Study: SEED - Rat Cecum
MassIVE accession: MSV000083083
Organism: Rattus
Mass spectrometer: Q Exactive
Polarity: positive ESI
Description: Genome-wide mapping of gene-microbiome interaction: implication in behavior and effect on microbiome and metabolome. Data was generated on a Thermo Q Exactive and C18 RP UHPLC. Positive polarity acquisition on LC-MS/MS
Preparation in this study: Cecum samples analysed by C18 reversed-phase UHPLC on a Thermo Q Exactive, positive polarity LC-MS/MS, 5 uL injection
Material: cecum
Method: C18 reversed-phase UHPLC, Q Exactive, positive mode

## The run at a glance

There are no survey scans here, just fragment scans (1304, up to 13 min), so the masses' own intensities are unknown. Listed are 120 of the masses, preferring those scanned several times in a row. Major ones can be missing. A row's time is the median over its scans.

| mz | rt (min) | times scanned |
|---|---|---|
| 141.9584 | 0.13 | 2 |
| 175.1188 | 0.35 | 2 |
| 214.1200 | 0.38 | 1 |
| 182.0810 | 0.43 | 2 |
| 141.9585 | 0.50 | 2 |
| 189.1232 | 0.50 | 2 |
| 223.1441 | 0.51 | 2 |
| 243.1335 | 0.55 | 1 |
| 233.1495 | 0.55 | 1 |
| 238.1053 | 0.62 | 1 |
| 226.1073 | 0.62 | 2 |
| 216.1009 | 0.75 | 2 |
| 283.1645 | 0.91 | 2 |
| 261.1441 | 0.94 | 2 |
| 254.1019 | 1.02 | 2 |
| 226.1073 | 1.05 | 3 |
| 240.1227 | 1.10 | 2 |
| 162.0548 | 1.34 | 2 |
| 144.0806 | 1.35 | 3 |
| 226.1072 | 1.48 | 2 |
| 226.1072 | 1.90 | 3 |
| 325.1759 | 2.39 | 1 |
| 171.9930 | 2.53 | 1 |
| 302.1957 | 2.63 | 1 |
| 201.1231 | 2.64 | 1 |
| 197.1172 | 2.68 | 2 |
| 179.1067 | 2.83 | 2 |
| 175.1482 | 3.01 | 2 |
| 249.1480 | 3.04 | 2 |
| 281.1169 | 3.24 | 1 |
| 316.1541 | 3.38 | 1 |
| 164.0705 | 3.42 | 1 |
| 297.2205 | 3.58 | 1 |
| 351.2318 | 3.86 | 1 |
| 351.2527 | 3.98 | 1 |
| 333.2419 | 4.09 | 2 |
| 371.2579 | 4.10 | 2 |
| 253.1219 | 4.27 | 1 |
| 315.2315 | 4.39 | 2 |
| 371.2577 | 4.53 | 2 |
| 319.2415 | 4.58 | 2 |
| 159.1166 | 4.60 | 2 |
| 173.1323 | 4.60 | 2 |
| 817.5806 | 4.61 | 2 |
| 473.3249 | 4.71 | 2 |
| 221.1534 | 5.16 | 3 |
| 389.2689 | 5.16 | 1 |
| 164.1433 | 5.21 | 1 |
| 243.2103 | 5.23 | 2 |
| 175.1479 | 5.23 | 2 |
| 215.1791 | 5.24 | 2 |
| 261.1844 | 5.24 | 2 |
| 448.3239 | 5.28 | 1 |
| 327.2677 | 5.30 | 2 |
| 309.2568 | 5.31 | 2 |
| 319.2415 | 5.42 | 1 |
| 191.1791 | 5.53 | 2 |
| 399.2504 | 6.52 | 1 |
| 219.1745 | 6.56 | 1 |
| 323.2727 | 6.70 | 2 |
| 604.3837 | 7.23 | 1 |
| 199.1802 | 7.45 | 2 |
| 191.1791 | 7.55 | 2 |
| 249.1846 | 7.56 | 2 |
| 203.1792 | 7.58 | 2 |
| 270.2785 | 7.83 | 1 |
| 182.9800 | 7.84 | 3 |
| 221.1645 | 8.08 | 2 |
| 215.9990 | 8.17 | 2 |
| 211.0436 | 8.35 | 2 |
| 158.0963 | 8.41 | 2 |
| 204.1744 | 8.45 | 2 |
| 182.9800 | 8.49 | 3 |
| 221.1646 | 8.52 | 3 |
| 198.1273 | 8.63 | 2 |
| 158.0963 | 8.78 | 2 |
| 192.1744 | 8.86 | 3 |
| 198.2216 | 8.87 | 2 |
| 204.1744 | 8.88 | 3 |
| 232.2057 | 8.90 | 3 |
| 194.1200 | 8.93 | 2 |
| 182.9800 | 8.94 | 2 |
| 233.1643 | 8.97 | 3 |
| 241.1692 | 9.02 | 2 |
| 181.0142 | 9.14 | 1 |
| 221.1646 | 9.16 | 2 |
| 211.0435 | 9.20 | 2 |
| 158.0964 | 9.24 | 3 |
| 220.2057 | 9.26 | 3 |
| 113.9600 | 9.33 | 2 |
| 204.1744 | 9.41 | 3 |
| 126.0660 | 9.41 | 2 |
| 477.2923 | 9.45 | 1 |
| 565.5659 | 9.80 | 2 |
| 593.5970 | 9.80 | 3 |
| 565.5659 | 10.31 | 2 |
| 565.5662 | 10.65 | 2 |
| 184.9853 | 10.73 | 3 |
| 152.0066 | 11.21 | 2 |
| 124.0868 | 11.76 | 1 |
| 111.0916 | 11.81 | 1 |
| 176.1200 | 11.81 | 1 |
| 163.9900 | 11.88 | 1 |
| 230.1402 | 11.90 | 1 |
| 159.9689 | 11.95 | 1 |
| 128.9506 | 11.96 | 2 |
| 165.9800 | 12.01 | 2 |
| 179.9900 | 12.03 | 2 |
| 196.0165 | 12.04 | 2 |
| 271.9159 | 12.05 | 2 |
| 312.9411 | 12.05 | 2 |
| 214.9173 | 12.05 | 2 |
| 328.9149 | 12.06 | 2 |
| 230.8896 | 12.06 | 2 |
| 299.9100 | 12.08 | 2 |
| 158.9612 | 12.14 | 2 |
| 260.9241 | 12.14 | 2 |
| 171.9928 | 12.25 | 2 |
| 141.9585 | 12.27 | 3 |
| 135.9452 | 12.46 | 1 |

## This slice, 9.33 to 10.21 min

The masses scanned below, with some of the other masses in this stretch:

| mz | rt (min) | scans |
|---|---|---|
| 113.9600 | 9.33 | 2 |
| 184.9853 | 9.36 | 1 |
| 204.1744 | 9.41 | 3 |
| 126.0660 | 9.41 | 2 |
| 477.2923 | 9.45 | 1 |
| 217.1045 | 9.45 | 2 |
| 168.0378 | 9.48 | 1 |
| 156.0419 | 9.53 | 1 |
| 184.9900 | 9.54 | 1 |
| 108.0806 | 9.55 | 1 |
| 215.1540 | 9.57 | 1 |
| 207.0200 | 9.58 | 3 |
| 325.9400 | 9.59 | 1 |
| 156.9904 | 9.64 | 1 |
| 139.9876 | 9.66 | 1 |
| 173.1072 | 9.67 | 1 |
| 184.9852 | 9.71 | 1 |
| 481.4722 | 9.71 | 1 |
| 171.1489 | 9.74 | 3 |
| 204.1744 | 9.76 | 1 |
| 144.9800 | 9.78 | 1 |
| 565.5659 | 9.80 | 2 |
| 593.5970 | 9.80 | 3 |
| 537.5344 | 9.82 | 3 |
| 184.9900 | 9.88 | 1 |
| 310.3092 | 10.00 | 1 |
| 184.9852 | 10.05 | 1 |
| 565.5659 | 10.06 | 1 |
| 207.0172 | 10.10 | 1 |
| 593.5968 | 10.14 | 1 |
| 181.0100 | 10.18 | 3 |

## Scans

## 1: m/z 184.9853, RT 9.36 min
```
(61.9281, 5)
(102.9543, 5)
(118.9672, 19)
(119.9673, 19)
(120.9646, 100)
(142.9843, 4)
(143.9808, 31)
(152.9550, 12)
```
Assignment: Likely inorganic or metal-containing ion. (p = 0.80)

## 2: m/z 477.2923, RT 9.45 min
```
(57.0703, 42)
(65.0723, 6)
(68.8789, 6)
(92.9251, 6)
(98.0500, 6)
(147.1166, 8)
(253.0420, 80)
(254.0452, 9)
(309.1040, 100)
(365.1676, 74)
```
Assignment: Assigned ions: 365.1676 C20H27FO3P+, 309.1040 C16H19FO3P+, 57.0703 C4H9+. Ion formula probably C28H43FO3P+. (p = 0.62).
Possible structures for C28H42FO3P [M+H]+ (probability):
  CC(C)(C)c1ccc(OP(=O)(F)Oc2ccc(C(C)(C)C)cc2C(C)(C)C)c(C(C)(C)C)c1: 0.49
  other: 0.51

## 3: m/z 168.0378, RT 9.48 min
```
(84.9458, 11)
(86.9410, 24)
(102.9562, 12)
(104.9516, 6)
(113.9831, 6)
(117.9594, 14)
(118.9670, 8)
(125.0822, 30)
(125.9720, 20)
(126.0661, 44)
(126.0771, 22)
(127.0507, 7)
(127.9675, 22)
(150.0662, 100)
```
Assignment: Likely inorganic or metal-containing ion. This scan alone may not settle the call. (p = 0.78)

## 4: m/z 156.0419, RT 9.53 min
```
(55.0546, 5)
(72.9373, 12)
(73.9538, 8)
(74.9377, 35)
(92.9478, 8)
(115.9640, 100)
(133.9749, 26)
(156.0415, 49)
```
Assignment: Likely inorganic or metal-containing ion. (p = 0.80)

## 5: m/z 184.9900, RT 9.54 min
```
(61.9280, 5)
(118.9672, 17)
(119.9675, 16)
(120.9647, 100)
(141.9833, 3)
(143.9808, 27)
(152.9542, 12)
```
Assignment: Likely inorganic or metal-containing ion. (p = 0.80)

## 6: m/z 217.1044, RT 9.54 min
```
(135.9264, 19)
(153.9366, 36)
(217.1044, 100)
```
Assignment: Likely inorganic or metal-containing ion. This scan alone may not settle the call. (p = 0.78)

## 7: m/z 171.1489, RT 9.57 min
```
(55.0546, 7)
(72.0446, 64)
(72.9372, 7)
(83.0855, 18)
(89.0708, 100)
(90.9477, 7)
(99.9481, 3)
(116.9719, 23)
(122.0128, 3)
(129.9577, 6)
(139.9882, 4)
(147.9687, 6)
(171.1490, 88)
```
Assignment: [M+H]+ of C9H18N2O; best candidate, uncertain: 3-Cyclohexyl-1,1-dimethylurea, CN(C)C(=O)NC1CCCCC1. (p = 0.58).
Possible structures for C9H18N2O [M+H]+ (probability):
  3-Cyclohexyl-1,1-dimethylurea, CN(C)C(=O)NC1CCCCC1: 0.58
  other: 0.42

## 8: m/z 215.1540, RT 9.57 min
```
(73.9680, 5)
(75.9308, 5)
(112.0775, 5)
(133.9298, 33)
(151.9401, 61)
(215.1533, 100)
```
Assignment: Ion formula probably C14H19N2+. This ion alone may not settle the call.

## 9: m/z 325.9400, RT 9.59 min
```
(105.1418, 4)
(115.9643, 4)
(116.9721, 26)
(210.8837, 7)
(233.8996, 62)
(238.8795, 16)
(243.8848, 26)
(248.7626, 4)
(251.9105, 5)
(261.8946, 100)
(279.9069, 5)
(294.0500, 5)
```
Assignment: Likely inorganic or metal-containing ion. (p = 0.80)

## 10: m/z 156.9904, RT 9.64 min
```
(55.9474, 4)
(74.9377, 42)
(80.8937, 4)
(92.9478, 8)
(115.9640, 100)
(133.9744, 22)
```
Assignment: Likely inorganic or metal-containing ion. (p = 0.80)

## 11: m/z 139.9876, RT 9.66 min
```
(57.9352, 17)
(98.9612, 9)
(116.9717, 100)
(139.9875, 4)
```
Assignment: Likely inorganic or metal-containing ion. (p = 0.80)

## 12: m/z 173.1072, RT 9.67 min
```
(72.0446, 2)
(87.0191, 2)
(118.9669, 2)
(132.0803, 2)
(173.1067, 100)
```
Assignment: Ion formula probably C11H13N2+.

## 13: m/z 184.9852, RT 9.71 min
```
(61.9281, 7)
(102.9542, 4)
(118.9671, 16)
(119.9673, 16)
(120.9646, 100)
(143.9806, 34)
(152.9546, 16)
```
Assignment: Likely inorganic or metal-containing ion. (p = 0.80)

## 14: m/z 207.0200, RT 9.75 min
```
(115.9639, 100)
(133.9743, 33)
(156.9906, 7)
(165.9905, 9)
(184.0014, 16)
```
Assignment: Likely inorganic or metal-containing ion. This scan alone may not settle the call. (p = 0.78)

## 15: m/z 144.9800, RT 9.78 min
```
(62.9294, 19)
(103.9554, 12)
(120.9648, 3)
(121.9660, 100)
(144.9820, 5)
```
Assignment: Likely inorganic or metal-containing ion. This scan alone may not settle the call. (p = 0.77)

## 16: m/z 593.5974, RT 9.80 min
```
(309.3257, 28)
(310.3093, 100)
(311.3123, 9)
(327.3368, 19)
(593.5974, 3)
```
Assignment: Fragment formulas: 310.3093 C20H40NO+, 309.3257 C20H41N2+. [M+H]+ of C38H76N2O2; probably CCCCCCCCCCCCCCCCCC(=O)NCCNC(=O)CCCCCCCCCCCCCCCCC or a near isomer. (p = 0.75) Class: Fatty Acyls.

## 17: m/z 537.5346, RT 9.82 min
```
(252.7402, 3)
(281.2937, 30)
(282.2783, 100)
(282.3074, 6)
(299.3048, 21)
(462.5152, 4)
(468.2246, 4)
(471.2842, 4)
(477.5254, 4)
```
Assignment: Fragment formulas: 299.3048 C18H39N2O+, 282.2783 C18H36NO+. [M+H]+ of C34H68N2O2; probably N-[2-(hexadecanoylamino)ethyl]hexadecanamide, CCCCCCCCCCCCCCCC(=O)NCCNC(=O)CCCCCCCCCCCCCCC or a near isomer. (p = 0.72) Class: Fatty Acyls.

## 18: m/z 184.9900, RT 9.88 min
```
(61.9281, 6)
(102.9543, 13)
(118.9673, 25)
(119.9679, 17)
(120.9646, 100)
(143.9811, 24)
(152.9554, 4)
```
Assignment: Likely inorganic or metal-containing ion. (p = 0.80)

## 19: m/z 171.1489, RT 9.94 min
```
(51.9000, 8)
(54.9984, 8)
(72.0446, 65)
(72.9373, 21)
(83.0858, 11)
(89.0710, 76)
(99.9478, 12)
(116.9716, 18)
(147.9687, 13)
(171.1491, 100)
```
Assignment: Assigned product ions: 89.0710 C3H9N2O+, 72.0446 C3H6NO+. [M+H]+ of C9H18N2O; best candidate, uncertain: 3-Cyclohexyl-1,1-dimethylurea, CN(C)C(=O)NC1CCCCC1. (p = 0.58).
Possible structures for C9H18N2O [M+H]+ (probability):
  3-Cyclohexyl-1,1-dimethylurea, CN(C)C(=O)NC1CCCCC1: 0.58
  other: 0.42

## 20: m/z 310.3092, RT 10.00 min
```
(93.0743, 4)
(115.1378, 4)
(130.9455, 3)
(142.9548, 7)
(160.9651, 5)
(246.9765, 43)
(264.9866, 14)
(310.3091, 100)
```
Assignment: Ion formula C20H40NO+; adduct and structure open. May be an in-source fragment.

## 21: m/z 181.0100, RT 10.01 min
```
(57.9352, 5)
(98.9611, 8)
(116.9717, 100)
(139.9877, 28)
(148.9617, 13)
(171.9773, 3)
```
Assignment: Likely inorganic or metal-containing ion. (p = 0.80)

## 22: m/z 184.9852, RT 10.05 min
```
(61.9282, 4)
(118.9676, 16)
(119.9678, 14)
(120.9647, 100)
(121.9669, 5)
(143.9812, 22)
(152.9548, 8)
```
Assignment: Likely inorganic or metal-containing ion. (p = 0.80)

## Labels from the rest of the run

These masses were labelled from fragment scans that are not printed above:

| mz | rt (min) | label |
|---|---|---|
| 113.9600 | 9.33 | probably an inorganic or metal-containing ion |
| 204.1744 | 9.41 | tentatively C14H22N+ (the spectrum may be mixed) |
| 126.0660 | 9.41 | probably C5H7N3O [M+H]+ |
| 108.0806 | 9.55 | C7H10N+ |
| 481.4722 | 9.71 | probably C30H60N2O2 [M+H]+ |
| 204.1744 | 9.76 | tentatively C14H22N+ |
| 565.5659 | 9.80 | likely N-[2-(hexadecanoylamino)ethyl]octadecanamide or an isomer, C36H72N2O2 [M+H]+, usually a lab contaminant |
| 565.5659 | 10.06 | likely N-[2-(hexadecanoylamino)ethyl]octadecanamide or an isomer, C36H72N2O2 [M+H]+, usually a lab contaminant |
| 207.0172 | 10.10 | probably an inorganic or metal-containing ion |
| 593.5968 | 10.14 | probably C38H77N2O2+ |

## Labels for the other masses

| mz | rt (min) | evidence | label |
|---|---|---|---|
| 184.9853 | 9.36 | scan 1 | probably an inorganic or metal-containing ion |
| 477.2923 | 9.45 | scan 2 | tentatively C28H43FO3P+ |
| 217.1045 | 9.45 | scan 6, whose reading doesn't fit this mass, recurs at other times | not assigned (perhaps background, or a peak's tail) |
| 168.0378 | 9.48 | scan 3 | probably an inorganic or metal-containing ion |
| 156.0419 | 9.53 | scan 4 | probably an inorganic or metal-containing ion |
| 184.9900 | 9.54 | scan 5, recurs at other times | probably an inorganic or metal-containing ion (perhaps background, or a peak's tail) |
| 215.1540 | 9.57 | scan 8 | tentatively C14H19N2+ |
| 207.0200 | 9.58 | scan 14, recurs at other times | probably an inorganic or metal-containing ion (perhaps background, or a peak's tail) |
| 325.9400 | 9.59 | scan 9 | probably an inorganic or metal-containing ion |
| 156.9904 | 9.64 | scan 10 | probably an inorganic or metal-containing ion |
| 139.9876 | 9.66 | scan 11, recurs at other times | probably an inorganic or metal-containing ion (perhaps background, or a peak's tail) |
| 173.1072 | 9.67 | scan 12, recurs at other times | tentatively C11H13N2+ (perhaps background, or a peak's tail) |
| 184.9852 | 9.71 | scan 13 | probably an inorganic or metal-containing ion |
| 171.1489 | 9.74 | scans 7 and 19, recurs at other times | tentatively 3-Cyclohexyl-1,1-dimethylurea, C9H18N2O [M+H]+ (perhaps background, or a peak's tail) |
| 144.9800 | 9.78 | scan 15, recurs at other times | probably an inorganic or metal-containing ion (perhaps background, or a peak's tail) |
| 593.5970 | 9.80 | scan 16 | likely CCCCCCCCCCCCCCCCCC(=O)NCCNC(=O)CCCCCCCCCCCCCCCCC or an isomer, C38H76N2O2 [M+H]+, usually a lab contaminant |
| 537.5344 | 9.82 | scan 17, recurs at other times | likely N-[2-(hexadecanoylamino)ethyl]hexadecanamide or an isomer, C34H68N2O2 [M+H]+, usually a lab contaminant (perhaps background, or a peak's tail) |
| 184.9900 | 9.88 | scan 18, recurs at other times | probably an inorganic or metal-containing ion (perhaps background, or a peak's tail) |
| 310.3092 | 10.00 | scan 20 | probably C20H40NO+ |
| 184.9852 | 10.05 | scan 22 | probably an inorganic or metal-containing ion |
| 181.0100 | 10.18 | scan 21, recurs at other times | probably an inorganic or metal-containing ion (perhaps background, or a peak's tail) |